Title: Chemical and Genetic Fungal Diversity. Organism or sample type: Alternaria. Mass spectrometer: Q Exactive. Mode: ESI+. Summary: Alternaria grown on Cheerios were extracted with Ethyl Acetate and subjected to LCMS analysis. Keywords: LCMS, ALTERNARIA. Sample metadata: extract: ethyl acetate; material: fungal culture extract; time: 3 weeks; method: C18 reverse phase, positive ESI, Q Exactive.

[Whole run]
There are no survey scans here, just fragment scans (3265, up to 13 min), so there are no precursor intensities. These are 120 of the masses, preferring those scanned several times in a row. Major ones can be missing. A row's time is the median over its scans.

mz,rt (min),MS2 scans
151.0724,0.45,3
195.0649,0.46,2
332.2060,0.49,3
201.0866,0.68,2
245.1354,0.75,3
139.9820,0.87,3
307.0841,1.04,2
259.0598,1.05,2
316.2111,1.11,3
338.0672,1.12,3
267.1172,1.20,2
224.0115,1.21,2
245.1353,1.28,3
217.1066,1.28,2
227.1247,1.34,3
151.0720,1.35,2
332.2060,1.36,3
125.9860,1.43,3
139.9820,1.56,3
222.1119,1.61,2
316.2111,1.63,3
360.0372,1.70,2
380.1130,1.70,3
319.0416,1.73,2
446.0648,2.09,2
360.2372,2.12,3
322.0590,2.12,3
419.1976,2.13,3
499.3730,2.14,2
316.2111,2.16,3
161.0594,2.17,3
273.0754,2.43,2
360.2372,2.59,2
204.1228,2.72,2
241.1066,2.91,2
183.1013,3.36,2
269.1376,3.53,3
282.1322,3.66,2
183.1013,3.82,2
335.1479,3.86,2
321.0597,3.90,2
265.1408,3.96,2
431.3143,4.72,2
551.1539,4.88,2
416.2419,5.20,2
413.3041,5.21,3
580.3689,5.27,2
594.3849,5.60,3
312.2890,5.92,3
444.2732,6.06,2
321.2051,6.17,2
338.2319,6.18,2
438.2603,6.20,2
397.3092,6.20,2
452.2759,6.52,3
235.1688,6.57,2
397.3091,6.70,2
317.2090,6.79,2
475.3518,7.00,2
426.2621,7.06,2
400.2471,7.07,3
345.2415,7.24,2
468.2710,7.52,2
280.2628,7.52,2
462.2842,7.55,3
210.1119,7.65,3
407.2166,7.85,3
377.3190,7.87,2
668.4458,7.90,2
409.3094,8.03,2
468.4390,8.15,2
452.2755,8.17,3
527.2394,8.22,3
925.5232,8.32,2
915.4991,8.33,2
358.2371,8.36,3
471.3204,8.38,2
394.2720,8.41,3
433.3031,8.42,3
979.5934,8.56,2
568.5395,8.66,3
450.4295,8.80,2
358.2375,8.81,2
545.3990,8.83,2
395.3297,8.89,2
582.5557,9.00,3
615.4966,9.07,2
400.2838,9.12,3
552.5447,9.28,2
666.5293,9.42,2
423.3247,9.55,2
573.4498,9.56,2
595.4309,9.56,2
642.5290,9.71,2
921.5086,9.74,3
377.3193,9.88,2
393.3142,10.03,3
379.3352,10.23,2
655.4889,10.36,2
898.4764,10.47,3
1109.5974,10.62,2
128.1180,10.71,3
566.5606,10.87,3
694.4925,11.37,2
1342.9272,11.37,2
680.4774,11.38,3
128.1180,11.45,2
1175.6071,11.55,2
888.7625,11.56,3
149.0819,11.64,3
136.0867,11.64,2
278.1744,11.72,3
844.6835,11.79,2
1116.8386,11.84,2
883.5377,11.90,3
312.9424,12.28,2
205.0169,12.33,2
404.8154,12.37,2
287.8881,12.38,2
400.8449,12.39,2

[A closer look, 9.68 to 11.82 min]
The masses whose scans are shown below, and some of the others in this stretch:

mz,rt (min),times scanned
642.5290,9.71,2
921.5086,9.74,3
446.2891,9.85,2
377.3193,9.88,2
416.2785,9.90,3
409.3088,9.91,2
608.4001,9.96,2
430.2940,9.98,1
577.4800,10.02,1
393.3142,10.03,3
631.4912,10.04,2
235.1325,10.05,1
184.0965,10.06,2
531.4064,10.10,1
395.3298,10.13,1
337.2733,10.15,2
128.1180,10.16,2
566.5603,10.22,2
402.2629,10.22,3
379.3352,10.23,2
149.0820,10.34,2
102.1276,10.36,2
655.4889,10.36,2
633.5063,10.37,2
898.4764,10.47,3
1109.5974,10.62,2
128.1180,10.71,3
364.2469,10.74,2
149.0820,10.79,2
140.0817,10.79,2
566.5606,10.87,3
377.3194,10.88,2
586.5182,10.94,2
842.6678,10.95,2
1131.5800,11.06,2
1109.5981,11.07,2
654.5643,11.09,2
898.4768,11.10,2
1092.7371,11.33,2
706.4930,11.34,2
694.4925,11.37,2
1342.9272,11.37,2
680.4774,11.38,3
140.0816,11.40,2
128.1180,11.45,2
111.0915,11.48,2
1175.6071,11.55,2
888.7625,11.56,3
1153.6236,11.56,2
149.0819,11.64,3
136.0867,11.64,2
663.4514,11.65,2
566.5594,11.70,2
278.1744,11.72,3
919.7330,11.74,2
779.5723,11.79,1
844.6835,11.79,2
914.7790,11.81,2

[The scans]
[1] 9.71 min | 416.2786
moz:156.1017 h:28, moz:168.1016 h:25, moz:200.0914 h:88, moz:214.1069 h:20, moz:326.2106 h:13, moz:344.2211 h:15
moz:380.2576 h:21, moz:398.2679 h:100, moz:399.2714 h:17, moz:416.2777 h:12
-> Level 3: related to the [M+H]+ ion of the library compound, CCC(C)c1c(O)c(C(=O)C2C3C(C)CC(C)CC3C=CC2C2(C)OC2C)c(O)n1C, with -CH2 (-14.0157 Da). Formula C25H37NO4, [M+H]+. Likely change: one CH2 fewer (demethylated form or lower homolog). The scaffold is a hypothesis.
Fragment ions:
  156.1017: C8H14NO2+
  168.1016: C9H14NO2+
  200.0914: C9H14NO4+
  214.1069: C10H16NO4+
  326.2106: C21H28NO2+ (C4H10O2 lost)
  344.2211: C21H30NO3+ (C4H8O lost)
  380.2576: C25H34NO2+ (2 H2O lost)
  398.2679: C25H36NO3+ (H2O lost)
  416.2777: C25H38NO4+ (precursor)

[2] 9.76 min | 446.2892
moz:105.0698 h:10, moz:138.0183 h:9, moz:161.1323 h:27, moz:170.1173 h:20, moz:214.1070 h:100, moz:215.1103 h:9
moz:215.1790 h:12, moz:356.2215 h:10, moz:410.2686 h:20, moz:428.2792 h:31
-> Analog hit: a known compound | CCC(C)c1c(O)c(C(=O)C2C3C(C)CC(C)CC3C=CC2C2(C)OC2C)c(O)n1C | [M+H]+ | delta +15.9949 | +O. Formula C26H39NO5, [M+H]+. Treat the relationship as a lead only.
Fragment ions:
  105.0698: C8H9+
  161.1323: C12H17+
  170.1173: C9H16NO2+
  214.1070: C10H16NO4+
  215.1790: C16H23+
  356.2215: C22H30NO3+ (C4H10O2 lost)
  410.2686: C26H36NO3+ (2 H2O lost)
  428.2792: C26H38NO4+ (H2O lost)

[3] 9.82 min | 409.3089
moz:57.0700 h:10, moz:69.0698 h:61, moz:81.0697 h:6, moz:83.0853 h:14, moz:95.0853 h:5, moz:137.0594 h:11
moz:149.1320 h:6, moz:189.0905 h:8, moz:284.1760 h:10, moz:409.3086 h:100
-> Ion formula probably C28H41O2+. Confidence 0.77.
Fragment ions:
  57.0700: C4H9+
  69.0698: C5H9+
  81.0697: C6H9+
  83.0853: C6H11+
  95.0853: C7H11+
  137.0594: C8H9O2+
  149.1320: C11H17+
  189.0905: C12H13O2+
  284.1760: C19H24O2+•
  409.3086: C28H41O2+ (precursor)

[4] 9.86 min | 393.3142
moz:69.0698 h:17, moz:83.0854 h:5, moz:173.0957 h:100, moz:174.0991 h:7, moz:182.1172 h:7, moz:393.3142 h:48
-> C28H41O+; most likely C28H40O as [M+H]+. No structure assigned. Confidence 0.90. Class: Steroids and steroid derivatives.
Fragment ions:
  69.0698: C5H9+
  83.0854: C6H11+
  173.0957: C12H13O+
  393.3142: C28H41O+ (precursor)

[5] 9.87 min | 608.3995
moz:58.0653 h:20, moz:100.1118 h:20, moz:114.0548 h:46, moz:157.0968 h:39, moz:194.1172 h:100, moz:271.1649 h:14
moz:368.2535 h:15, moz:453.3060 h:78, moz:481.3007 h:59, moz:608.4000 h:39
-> C31H54N5O7+; most likely C31H53N5O7 as [M+H]+. No structure assigned. Confidence 1.00. Class: Peptidomimetics.
Fragment ions:
  58.0653: C3H8N+
  100.1118: C6H14N+
  114.0548: C5H8NO2+
  157.0968: C7H13N2O2+
  194.1172: C11H16NO2+
  271.1649: C13H23N2O4+
  368.2535: C19H34N3O4+
  453.3060: C23H41N4O5+
  481.3007: C24H41N4O6+
  608.4000: C31H54N5O7+ (precursor)
Ranked candidates for C31H53N5O7 [M+H]+:
  CCC(C)C1NC(=O)C2CCCN2C(=O)C(C(C)CC)OC(=O)CCNC(=O)C(C)N(C)C(=O)C(C(C)CC)N(C)C1=O, p=0.07
  CCC(C)C1N=C(O)C2CCCN2C(=O)C(CC(C)C)OC(=O)CCN=C(O)C(C)N(C)C(=O)C(C(C)CC)N(C)C1=O, p=0.06
  other, p=0.87

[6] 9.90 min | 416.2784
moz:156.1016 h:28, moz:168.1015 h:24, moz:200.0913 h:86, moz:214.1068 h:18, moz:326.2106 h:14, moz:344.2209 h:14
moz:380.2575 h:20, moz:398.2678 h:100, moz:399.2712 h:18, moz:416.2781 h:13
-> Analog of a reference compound (CCC(C)c1c(O)c(C(=O)C2C3C(C)CC(C)CC3C=CC2C2(C)OC2C)c(O)n1C); mass difference -14.0157, -CH2. Likely C25H37NO4, observed as [M+H]+. Reads as one CH2 fewer (demethylated form or lower homolog). Treat the relationship as a lead only.
Fragment ions:
  156.1016: C8H14NO2+
  168.1015: C9H14NO2+
  200.0913: C9H14NO4+
  214.1068: C10H16NO4+
  326.2106: C21H28NO2+ (C4H10O2 lost)
  344.2209: C21H30NO3+ (C4H8O lost)
  380.2575: C25H34NO2+ (2 H2O lost)
  398.2678: C25H36NO3+ (H2O lost)
  416.2781: C25H38NO4+ (precursor)

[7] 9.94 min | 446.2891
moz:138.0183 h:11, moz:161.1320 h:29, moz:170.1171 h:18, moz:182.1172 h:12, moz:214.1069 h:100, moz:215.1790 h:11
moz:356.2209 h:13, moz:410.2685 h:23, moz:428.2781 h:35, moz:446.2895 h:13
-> Level 3: related to the [M+H]+ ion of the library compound, CCC(C)c1c(O)c(C(=O)C2C3C(C)CC(C)CC3C=CC2C2(C)OC2C)c(O)n1C, with +O (+15.9949 Da). So [M+H]+ of C26H39NO5. The link is tentative.
Fragment ions:
  161.1320: C12H17+
  170.1171: C9H16NO2+
  182.1172: C10H16NO2+
  214.1069: C10H16NO4+
  215.1790: C16H23+
  356.2209: C22H30NO3+ (C4H10O2 lost)
  410.2685: C26H36NO3+ (2 H2O lost)
  428.2781: C26H38NO4+ (H2O lost)
  446.2895: C26H40NO5+ (precursor)

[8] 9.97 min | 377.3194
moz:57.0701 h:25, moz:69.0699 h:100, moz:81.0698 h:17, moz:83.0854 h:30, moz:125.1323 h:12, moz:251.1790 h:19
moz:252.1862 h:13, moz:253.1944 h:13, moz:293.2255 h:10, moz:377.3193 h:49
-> The ion is C28H41+. Confidence 1.00. Class: Steroids and steroid derivatives.
Fragment ions:
  57.0701: C4H9+
  69.0699: C5H9+
  81.0698: C6H9+
  83.0854: C6H11+
  125.1323: C9H17+
  251.1790: C19H23+
  252.1862: C19H24+•
  253.1944: C19H25+
  293.2255: C22H29+ (C6H12 lost)
  377.3193: C28H41+ (precursor)

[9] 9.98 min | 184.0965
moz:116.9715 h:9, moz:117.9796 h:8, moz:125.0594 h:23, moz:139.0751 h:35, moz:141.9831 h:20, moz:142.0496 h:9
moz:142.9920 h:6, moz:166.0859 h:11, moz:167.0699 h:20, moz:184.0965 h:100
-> The ion is C9H14NO3+. Confidence 0.99.
Fragment ions:
  125.0594: C7H9O2+ (C2H5NO lost)
  139.0751: C8H11O2+ (CH3NO lost)
  142.0496: C6H8NO3+ (C3H6 lost)
  166.0859: C9H12NO2+ (H2O lost)
  167.0699: C9H11O3+ (NH3 lost)
  184.0965: C9H14NO3+ (precursor)
Ranked candidates for C9H13NO3 [M+H]+:
  3-Aipta, CC(=O)C1=C(O)C(C(C)C)NC1=O, p=0.10
  other, p=0.90

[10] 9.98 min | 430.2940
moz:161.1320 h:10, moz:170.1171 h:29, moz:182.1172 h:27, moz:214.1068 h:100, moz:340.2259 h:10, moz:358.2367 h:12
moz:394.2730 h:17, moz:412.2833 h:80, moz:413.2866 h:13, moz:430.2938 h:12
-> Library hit: CCC(C)c1c(O)c(C(=O)C2C3C(C)CC(C)CC3C=CC2C2(C)OC2C)c(O)n1C; C26H39NO4; [M+H]+.
Fragment ions:
  161.1320: C12H17+
  170.1171: C9H16NO2+ from *c1c(O)c(C(C)CC)n(C)c1O
  182.1172: C10H16NO2+
  214.1068: C10H16NO4+
  340.2259: C22H30NO2+ (C4H10O2 lost)
  358.2367: C22H32NO3+ from *C1C=CC2CC(C)CC(C)C2C1C(=O)c1c(O)c(C(C)CC)n(C)c1O
  394.2730: C26H36NO2+ (2 H2O lost)
  412.2833: C26H38NO3+ (H2O lost)
  430.2938: C26H40NO4+ (precursor)

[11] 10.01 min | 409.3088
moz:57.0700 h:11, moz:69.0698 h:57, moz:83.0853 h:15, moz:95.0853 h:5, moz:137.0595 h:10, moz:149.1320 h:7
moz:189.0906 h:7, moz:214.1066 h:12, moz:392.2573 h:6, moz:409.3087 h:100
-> The ion is C28H41O2+. Confidence 0.96.
Fragment ions:
  57.0700: C4H9+
  69.0698: C5H9+
  83.0853: C6H11+
  95.0853: C7H11+
  137.0595: C8H9O2+
  149.1320: C11H17+
  189.0906: C12H13O2+
  409.3087: C28H41O2+ (precursor)
Ranked candidates:
  ganodesterone, CC(C)C(C)C=CC(C)C1CCC2C3=CC(=O)C4=CC(=O)CCC4(C)C3CCC21C as [M+H]+, p=0.22
  3beta,5alpha,9alpha-trihydroxyergosta-7,22-dien-6-one, CC(C)C(C)C=CC(C)C1CCC2C3=CC(=O)C4(O)CC(O)CCC4(C)C3(O)CCC21C as [M+H-2H2O]+, p=0.03
  other, p=0.75

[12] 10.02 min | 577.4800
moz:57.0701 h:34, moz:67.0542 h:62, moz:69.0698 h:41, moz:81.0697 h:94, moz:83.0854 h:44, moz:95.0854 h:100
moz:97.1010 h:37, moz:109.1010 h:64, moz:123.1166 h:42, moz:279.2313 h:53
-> Ion formula probably C36H65O5+. This ion alone may not settle the call. Confidence 0.63.
Fragment ions:
  57.0701: C4H9+
  67.0542: C5H7+
  69.0698: C5H9+
  81.0697: C6H9+
  83.0854: C6H11+
  95.0854: C7H11+
  97.1010: C7H13+
  109.1010: C8H13+
  123.1166: C9H15+
  279.2313: C18H31O2+

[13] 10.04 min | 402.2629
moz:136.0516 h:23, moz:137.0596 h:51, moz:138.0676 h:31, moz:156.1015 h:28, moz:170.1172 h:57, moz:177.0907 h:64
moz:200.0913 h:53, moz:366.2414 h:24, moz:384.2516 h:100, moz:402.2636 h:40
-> C24H36NO4+; most likely C24H35NO4 as [M+H]+. No structure assigned. Confidence 0.95.
Fragment ions:
  136.0516: C8H8O2+•
  137.0596: C8H9O2+
  138.0676: C8H10O2+•
  156.1015: C8H14NO2+
  170.1172: C9H16NO2+
  177.0907: C11H13O2+
  200.0913: C9H14NO4+
  366.2414: C24H32NO2+ (2 H2O lost)
  384.2516: C24H34NO3+ (H2O lost)
  402.2636: C24H36NO4+ (precursor)

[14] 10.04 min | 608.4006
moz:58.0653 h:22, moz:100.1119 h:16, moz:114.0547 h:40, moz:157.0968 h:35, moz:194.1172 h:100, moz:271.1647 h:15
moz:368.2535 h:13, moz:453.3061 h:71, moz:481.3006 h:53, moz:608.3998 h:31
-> C31H54N5O7+; most likely C31H53N5O7 as [M+H]+. No structure assigned. Confidence 1.00. Class: Peptidomimetics.
Fragment ions:
  58.0653: C3H8N+
  100.1119: C6H14N+
  114.0547: C5H8NO2+
  157.0968: C7H13N2O2+
  194.1172: C11H16NO2+
  271.1647: C13H23N2O4+
  368.2535: C19H34N3O4+
  453.3061: C23H41N4O5+
  481.3006: C24H41N4O6+
  608.3998: C31H54N5O7+ (precursor)
Ranked candidates for C31H53N5O7 [M+H]+:
  CCC(C)C1NC(=O)C2CCCN2C(=O)C(C(C)CC)OC(=O)CCNC(=O)C(C)N(C)C(=O)C(C(C)CC)N(C)C1=O, p=0.07
  CCC(C)C1N=C(O)C2CCCN2C(=O)C(CC(C)C)OC(=O)CCN=C(O)C(C)N(C)C(=O)C(C(C)CC)N(C)C1=O, p=0.06
  other, p=0.87

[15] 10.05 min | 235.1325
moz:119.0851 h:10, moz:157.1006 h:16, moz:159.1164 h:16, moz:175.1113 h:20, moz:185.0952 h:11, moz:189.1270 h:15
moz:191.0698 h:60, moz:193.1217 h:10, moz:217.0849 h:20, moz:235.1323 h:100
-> The ion is C14H19O3+. Confidence 0.99. Class: Pyrans.
Fragment ions:
  119.0851: C9H11+
  157.1006: C12H13+ (C2H6O3 lost)
  159.1164: C12H15+ (C2H4O3 lost)
  175.1113: C12H15O+ (C2H4O2 lost)
  185.0952: C13H13O+
  189.1270: C13H17O+ (CH2O2 lost)
  191.0698: C11H11O3+ (C3H8 lost)
  193.1217: C12H17O2+ (C2H2O lost)
  235.1323: C14H19O3+ (precursor)
Ranked candidates for C14H18O3 [M+H]+:
  Phomenin B, CC=C(C)C=C(C)c1cc(OC)c(C)c(=O)o1, p=0.11
  CC=C(C)C=C(C)c1oc(=O)cc(OC)c1C, p=0.07
  other, p=0.82

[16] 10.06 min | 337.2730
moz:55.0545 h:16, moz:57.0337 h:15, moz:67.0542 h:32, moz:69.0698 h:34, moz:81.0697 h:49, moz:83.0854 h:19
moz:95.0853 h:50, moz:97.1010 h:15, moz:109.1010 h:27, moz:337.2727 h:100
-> The ion is C21H37O3+. Confidence 1.00.
Fragment ions:
  55.0545: C4H7+
  57.0337: C3H5O+
  67.0542: C5H7+
  69.0698: C5H9+
  81.0697: C6H9+
  83.0854: C6H11+
  95.0853: C7H11+
  97.1010: C7H13+
  109.1010: C8H13+
  337.2727: C21H37O3+ (precursor)

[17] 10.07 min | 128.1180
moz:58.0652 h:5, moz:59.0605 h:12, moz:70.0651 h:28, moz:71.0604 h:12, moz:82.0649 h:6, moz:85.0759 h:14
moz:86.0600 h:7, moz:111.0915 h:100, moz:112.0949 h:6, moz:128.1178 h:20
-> The ion is C6H14N3+. Confidence 1.00.
Fragment ions:
  58.0652: C3H8N+ (C3H6N2 lost)
  59.0605: C2H7N2+ (C4H7N lost)
  70.0651: C4H8N+ (C2H6N2 lost)
  71.0604: C3H7N2+ (C3H7N lost)
  82.0649: C5H8N+ (CH6N2 lost)
  85.0759: C4H9N2+ (C2H5N lost)
  111.0915: C6H11N2+ (NH3 lost)
  128.1178: C6H14N3+ (precursor)
Ranked candidates for C6H13N3 [M+H]+:
  2-(2-methyl-4,5-dihydroimidazol-1-yl)ethanamine, CC1=NCCN1CCN, p=0.10
  other, p=0.90

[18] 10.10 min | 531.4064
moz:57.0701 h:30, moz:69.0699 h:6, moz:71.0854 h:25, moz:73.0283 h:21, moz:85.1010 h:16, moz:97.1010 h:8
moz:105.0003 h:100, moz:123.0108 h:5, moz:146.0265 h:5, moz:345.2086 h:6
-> The ion is C30H59O5S+. Confidence 1.00. Class: Carboxylic acids and derivatives.
Fragment ions:
  57.0701: C4H9+
  69.0699: C5H9+
  71.0854: C5H11+
  73.0283: C3H5O2+
  85.1010: C6H13+
  97.1010: C7H13+
  105.0003: C3H5O2S+
  123.0108: C3H7O3S+
  345.2086: C18H33O4S+

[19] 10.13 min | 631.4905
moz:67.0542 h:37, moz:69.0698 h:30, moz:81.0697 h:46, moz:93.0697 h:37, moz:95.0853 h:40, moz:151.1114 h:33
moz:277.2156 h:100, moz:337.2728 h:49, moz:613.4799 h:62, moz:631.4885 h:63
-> The ion is C37H68NaO6+. This ion alone may not settle the call. Confidence 0.96.
Fragment ions:
  67.0542: C5H7+
  69.0698: C5H9+
  81.0697: C6H9+
  93.0697: C7H9+
  95.0853: C7H11+
  151.1114: C10H15O+
  277.2156: C18H29O2+
  337.2728: C21H37O3+
  613.4799: C37H66NaO5+ (H2O lost)
  631.4885: C37H68NaO6+ (precursor)

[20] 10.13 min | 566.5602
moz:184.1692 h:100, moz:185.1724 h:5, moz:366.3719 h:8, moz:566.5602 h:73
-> C35H72N3O2+; most likely C35H71N3O2 as [M+H]+. No structure assigned. Confidence 0.88. Class: Fatty Acyls.
Fragment ions:
  184.1692: C11H22NO+
  366.3719: C24H48NO+
  566.5602: C35H72N3O2+ (precursor)
Ranked candidates for C35H71N3O2 [M+H]+:
  CCCCCCCCCCCCCCCCCCCC(=O)NCCCCNCCCNC(=O)CCCCCCC (in silico), p=0.14
  other, p=0.86

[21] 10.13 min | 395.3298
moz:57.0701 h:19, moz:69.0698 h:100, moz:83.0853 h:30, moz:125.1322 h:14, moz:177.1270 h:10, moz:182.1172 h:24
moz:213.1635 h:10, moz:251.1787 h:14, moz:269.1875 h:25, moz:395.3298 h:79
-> The ion is C28H43O+. Confidence 0.97. Class: Steroids and steroid derivatives.
Fragment ions:
  57.0701: C4H9+
  69.0698: C5H9+
  83.0853: C6H11+
  125.1322: C9H17+
  177.1270: C12H17O+
  213.1635: C16H21+
  251.1787: C19H23+
  395.3298: C28H43O+ (precursor)

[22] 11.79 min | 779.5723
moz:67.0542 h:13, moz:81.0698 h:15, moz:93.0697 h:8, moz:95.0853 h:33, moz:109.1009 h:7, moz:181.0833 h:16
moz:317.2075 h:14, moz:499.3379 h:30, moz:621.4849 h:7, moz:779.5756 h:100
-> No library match. Formula: undetermined. Low-mass fragments fit 109.1009 C8H13+, 95.0853 C7H11+, 93.0697 C7H9+, 81.0698 C6H9+, 67.0542 C5H7+.

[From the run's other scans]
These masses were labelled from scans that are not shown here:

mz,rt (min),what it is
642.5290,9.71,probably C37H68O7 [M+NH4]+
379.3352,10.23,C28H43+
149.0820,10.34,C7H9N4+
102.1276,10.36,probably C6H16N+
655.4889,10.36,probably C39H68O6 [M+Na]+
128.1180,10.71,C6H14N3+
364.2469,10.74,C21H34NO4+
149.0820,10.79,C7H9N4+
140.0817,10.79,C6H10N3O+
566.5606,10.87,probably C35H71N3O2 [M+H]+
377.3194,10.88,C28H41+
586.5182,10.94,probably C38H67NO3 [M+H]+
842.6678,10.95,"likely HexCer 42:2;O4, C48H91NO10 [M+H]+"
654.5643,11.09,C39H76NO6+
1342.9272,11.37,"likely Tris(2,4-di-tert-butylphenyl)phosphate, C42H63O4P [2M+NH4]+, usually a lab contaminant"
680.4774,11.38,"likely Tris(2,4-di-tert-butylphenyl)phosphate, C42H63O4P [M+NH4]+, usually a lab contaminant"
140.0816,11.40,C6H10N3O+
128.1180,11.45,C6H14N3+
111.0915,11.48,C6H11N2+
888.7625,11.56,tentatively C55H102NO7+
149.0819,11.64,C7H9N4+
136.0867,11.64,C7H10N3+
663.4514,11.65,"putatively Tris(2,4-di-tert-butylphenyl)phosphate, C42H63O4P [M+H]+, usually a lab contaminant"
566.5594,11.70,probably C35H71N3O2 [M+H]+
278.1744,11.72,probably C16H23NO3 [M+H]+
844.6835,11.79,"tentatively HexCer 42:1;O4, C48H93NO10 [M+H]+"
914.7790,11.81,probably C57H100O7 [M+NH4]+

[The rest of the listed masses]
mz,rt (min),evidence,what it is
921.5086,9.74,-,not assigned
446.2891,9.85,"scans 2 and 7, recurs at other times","probably C26H39NO5 [M+H]+ (perhaps background, or a peak's tail)"
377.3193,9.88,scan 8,C28H41+
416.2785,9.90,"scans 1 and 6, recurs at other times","probably C25H37NO4 [M+H]+ (perhaps background, or a peak's tail)"
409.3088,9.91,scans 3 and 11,tentatively C28H41O2+
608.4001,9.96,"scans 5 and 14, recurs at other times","probably C31H53N5O7 [M+H]+ (perhaps background, or a peak's tail)"
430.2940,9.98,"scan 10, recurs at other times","putatively CCC(C)c1c(O)c(C(=O)C2C3C(C)CC(C)CC3C=CC2C2(C)OC2C)c(O)n1C, C26H39NO4 [M+H]+ (perhaps background, or a peak's tail)"
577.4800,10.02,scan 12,tentatively C36H65O5+
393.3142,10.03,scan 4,probably C28H40O [M+H]+
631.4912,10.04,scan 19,probably C37H68NaO6+
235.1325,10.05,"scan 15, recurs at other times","C14H19O3+ (perhaps background, or a peak's tail)"
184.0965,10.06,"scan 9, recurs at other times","C9H14NO3+ (perhaps background, or a peak's tail)"
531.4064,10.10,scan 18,C30H59O5S+
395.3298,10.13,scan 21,C28H43O+
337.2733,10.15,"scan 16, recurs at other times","C21H37O3+ (perhaps background, or a peak's tail)"
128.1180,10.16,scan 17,C6H14N3+
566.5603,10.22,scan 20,probably C35H71N3O2 [M+H]+
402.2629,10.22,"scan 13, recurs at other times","probably C24H35NO4 [M+H]+ (perhaps background, or a peak's tail)"
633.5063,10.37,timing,probably [M+H]+ of the molecule that gives 655.4889 (C39H68O6)
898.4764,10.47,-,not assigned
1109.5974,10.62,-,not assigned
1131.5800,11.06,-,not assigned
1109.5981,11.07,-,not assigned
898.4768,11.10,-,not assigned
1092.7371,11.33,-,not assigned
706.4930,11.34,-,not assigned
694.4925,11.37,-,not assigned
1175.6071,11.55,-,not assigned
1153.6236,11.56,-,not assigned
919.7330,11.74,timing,probably [M+Na]+ of the molecule that gives 914.7790 (C57H100O7)
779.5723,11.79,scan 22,not assigned

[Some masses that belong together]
- At 10.36 min, 2 masses probably come from one molecule, C39H68O6: 655.4889 [M+Na]+ and 633.5063 [M+H]+.
- At 11.81 min, 2 masses probably come from one molecule, C57H100O7: 914.7790 [M+NH4]+ and 919.7330 [M+Na]+.